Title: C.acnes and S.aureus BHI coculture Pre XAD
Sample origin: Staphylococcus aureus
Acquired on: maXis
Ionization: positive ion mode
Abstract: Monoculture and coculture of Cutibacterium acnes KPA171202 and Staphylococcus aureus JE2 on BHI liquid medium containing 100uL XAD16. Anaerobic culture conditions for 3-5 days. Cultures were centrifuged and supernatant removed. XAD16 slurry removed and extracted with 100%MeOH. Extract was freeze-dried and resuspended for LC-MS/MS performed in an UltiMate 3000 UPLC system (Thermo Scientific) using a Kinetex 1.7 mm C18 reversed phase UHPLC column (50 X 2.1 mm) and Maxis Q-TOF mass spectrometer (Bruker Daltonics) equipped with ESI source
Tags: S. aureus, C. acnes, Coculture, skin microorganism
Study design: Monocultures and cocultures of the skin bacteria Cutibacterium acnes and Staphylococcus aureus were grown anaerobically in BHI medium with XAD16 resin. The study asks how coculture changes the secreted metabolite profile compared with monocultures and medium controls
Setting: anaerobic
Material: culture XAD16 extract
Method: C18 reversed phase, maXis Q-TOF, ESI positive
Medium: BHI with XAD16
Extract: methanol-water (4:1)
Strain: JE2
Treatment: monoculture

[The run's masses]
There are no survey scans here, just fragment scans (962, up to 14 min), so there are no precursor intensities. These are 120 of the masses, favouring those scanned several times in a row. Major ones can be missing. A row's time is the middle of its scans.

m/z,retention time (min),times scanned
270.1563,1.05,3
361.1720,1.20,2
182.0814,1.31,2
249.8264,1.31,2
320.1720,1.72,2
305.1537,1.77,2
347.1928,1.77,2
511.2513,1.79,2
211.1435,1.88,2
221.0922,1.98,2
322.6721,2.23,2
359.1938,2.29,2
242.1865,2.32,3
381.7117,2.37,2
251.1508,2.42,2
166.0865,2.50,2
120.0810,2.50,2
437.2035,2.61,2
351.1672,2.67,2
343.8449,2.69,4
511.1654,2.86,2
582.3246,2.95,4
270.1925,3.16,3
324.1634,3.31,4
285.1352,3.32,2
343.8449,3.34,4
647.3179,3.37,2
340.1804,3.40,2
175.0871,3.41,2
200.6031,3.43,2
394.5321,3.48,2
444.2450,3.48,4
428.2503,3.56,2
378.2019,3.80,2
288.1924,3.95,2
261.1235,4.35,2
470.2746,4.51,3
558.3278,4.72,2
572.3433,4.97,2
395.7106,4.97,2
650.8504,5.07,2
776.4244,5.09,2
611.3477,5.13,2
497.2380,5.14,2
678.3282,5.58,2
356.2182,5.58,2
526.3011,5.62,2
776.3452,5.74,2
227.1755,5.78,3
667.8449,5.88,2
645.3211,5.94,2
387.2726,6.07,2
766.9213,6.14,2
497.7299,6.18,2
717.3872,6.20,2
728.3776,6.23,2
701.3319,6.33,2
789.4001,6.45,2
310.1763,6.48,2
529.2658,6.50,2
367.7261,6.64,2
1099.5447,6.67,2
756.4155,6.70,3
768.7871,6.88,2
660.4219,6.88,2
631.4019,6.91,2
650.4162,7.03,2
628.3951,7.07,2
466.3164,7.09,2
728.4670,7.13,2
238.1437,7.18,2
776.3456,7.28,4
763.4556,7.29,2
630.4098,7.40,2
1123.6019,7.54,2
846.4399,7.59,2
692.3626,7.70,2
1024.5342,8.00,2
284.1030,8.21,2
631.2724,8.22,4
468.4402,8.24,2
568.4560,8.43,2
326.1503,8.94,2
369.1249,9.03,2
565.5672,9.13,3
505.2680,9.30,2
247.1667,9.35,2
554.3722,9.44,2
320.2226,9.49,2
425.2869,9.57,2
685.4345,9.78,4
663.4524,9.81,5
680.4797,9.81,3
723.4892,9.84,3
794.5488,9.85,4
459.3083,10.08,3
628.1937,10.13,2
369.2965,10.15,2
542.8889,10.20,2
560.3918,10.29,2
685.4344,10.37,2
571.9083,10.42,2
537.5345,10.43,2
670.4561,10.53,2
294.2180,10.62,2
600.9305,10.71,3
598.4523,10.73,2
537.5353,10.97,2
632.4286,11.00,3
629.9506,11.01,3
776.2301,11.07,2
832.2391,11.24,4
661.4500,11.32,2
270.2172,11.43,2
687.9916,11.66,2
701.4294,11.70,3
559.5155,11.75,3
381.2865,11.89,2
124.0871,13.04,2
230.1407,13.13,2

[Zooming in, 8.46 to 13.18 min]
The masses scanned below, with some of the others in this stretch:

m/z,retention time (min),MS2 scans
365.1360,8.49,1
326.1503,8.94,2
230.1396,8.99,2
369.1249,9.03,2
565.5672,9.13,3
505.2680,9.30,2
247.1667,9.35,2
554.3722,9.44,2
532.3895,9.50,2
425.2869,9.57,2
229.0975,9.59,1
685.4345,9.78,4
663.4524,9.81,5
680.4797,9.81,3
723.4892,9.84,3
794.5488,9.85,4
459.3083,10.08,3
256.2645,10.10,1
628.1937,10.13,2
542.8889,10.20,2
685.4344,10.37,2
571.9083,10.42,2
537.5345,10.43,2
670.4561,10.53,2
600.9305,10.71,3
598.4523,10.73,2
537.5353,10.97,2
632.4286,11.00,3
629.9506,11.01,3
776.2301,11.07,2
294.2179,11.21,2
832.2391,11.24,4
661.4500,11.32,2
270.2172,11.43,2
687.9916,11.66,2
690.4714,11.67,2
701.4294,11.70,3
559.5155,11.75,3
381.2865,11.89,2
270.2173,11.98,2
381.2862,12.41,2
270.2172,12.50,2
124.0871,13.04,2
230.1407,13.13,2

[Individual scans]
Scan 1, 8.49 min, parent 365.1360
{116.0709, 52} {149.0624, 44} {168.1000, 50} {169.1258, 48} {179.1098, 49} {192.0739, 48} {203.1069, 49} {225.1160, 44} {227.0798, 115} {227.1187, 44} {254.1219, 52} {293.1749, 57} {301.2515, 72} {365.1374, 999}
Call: Best ion formula, uncertain: C20H22NaO5+. This scan alone may not settle the call.

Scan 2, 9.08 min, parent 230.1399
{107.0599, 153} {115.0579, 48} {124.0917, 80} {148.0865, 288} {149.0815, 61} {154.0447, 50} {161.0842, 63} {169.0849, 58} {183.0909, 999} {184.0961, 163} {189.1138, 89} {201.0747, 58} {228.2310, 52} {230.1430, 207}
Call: Best ion formula, uncertain: C12H16N5+. This ion alone may not settle the call.

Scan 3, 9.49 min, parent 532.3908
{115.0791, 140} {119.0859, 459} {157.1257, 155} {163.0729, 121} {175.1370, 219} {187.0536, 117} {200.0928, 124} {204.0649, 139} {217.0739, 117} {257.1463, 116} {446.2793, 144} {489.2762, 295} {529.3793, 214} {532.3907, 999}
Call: Fragments with one fitting formula: 119.0859 C9H11+. Formula: undetermined. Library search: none.

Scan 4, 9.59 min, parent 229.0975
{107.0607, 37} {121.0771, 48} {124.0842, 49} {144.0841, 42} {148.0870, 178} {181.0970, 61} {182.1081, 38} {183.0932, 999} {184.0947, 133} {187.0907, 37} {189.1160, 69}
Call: Best ion formula, uncertain: C13H13N2O2+. This spectrum alone may not be enough to confirm it.

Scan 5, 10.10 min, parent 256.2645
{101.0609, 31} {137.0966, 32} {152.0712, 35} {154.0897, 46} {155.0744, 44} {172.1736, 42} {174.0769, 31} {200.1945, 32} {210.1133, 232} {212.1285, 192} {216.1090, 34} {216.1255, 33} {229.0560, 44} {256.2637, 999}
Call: Best ion formula, uncertain: C16H34NO+. This scan alone may not settle the call.

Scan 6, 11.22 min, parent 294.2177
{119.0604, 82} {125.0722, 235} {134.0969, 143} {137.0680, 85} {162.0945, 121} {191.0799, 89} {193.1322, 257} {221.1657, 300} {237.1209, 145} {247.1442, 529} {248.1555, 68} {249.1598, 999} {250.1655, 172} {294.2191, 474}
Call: Precursor loses C2H7N to 249.1598. Fragments with one fitting formula: 134.0969 C9H12N+, 119.0604 C7H7N2+. Formula: undetermined. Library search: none.

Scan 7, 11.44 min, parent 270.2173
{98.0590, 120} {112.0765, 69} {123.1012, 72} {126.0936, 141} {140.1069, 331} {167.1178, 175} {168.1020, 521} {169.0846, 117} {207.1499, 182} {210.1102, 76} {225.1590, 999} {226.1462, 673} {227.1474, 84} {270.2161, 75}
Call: Best ion formula, uncertain: C14H28N3O2+.
Annotated peaks: 112.0765 = C6H10NO+ | 140.1069 = C8H14NO+ | 167.1178 = C9H15N2O+ | 168.1020 = C9H14NO2+ | 207.1499 = C12H19N2O+ | 225.1590 = C12H21N2O2+ | 270.2161 = C14H28N3O2+ (precursor)

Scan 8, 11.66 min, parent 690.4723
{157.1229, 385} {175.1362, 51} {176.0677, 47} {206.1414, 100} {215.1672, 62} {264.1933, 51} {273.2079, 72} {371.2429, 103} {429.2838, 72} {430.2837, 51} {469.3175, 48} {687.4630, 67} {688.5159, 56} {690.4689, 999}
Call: Fragments with one fitting formula: 157.1229 C9H17O2+. Formula: undetermined. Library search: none.

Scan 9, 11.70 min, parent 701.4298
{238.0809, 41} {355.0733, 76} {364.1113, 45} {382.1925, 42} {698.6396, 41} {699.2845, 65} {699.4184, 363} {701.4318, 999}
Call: Best ion formula, uncertain: C40H61O10+. This scan alone may not settle the call.

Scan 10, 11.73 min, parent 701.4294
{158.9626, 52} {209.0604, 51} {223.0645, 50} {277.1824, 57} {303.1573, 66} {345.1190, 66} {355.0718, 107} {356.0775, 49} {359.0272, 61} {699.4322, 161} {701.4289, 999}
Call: Best ion formula, uncertain: C40H61O10+. This scan alone may not settle the call.

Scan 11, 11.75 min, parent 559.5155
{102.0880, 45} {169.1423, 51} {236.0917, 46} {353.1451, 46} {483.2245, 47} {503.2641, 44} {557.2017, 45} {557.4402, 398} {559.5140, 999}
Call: Best ion formula, uncertain: C34H68N2NaO2+. This ion alone may not settle the call.

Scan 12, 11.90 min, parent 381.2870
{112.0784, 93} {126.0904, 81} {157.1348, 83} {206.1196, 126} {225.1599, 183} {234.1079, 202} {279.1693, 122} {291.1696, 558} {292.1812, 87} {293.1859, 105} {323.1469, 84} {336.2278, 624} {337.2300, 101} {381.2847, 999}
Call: Ion C20H37N4O3+, likely [M+H]+ of C20H36N4O3; structure open.

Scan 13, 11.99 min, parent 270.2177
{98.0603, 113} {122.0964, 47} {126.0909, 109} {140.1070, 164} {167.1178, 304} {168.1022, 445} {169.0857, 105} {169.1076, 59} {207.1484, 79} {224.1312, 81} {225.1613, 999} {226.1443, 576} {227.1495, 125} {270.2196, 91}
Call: Best ion formula, uncertain: C14H28N3O2+.
Annotated peaks: 98.0603 = C5H8NO+ | 122.0964 = C8H12N+ | 126.0909 = C7H12NO+ | 140.1070 = C8H14NO+ | 167.1178 = C9H15N2O+ | 168.1022 = C9H14NO2+ | 207.1484 = C12H19N2O+ | 225.1613 = C12H21N2O2+ | 270.2196 = C14H28N3O2+ (precursor)

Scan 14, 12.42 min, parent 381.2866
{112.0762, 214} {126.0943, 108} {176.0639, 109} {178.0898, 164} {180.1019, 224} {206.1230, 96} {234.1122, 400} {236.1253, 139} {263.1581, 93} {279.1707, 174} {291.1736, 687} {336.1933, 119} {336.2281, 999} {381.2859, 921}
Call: Precursor loses C2H7N to 336.2281. Fragments with one fitting formula: 112.0762 C6H10NO+. Formula: undetermined. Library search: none.

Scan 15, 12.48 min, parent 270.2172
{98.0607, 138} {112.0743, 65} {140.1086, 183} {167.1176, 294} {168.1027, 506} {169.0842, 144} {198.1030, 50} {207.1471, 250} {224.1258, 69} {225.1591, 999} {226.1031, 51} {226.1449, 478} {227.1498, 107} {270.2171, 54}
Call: Ion C14H28N3O2+, likely [M+H]+ of C14H27N3O2; structure open. This scan alone may not settle the call.
Annotated peaks: 98.0607 = C5H8NO+ | 167.1176 = C9H15N2O+ | 168.1027 = C9H14NO2+ | 225.1591 = C12H21N2O2+ | 270.2171 = C14H28N3O2+ (precursor)

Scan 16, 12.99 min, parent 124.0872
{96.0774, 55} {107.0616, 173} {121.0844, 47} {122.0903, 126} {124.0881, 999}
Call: Ion formula C6H10N3+; adduct and structure open. This scan alone may not settle the call.

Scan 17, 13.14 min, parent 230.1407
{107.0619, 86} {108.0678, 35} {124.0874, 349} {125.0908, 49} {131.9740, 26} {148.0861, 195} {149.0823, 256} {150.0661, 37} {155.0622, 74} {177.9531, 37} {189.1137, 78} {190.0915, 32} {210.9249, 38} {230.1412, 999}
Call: Best ion formula, uncertain: C12H16N5+. This ion alone may not settle the call.
Annotated peaks: 124.0874 = C6H10N3+ | 148.0861 = C8H10N3+ | 149.0823 = C7H9N4+ | 189.1137 = C10H13N4+ | 230.1412 = C12H16N5+ (precursor)

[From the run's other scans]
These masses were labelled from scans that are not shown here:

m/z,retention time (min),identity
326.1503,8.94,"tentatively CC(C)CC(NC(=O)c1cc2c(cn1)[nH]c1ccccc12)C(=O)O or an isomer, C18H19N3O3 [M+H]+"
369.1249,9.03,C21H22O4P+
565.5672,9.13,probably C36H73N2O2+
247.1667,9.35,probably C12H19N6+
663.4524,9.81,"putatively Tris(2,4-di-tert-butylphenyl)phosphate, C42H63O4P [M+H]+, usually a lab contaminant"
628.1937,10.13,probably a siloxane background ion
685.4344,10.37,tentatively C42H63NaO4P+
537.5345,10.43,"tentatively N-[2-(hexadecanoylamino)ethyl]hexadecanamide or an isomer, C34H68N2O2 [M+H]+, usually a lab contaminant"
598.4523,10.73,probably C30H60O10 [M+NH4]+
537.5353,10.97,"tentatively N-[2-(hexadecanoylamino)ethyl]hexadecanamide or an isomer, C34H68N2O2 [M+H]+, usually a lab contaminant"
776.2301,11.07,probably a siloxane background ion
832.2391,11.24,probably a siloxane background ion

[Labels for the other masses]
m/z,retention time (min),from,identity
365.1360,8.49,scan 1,tentatively C20H22NaO5+
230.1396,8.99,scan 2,tentatively C12H16N5+
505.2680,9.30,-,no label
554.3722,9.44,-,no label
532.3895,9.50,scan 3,no label
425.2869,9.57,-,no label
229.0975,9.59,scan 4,tentatively C13H13N2O2+
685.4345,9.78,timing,"probably [M+Na]+ of the molecule that gives 663.4524 (putatively Tris(2,4-di-tert-butylphenyl)phosphate), usually a lab contaminant"
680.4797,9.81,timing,"probably [M+NH4]+ of the molecule that gives 663.4524 (putatively Tris(2,4-di-tert-butylphenyl)phosphate), usually a lab contaminant"
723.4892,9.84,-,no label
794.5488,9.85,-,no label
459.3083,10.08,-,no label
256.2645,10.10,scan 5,tentatively C16H34NO+
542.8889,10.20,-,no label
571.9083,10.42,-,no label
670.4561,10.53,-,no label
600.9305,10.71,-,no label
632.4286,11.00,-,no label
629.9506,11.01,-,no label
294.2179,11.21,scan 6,no label
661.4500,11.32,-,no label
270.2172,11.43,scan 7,tentatively C14H28N3O2+
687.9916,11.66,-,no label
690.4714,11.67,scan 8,no label
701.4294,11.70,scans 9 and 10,tentatively C40H61O10+
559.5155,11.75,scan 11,tentatively C34H68N2NaO2+
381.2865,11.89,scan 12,probably C20H36N4O3 [M+H]+
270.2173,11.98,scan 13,tentatively C14H28N3O2+
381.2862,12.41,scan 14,no label
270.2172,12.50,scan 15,probably C14H27N3O2 [M+H]+
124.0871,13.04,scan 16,probably C6H10N3+
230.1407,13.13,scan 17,tentatively C12H16N5+

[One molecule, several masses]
- At 9.81 min, 3 masses probably come from one molecule, putatively Tris(2,4-di-tert-butylphenyl)phosphate (C42H63O4P), usually a lab contaminant: 663.4524 [M+H]+, 685.4345 [M+Na]+ and 680.4797 [M+NH4]+.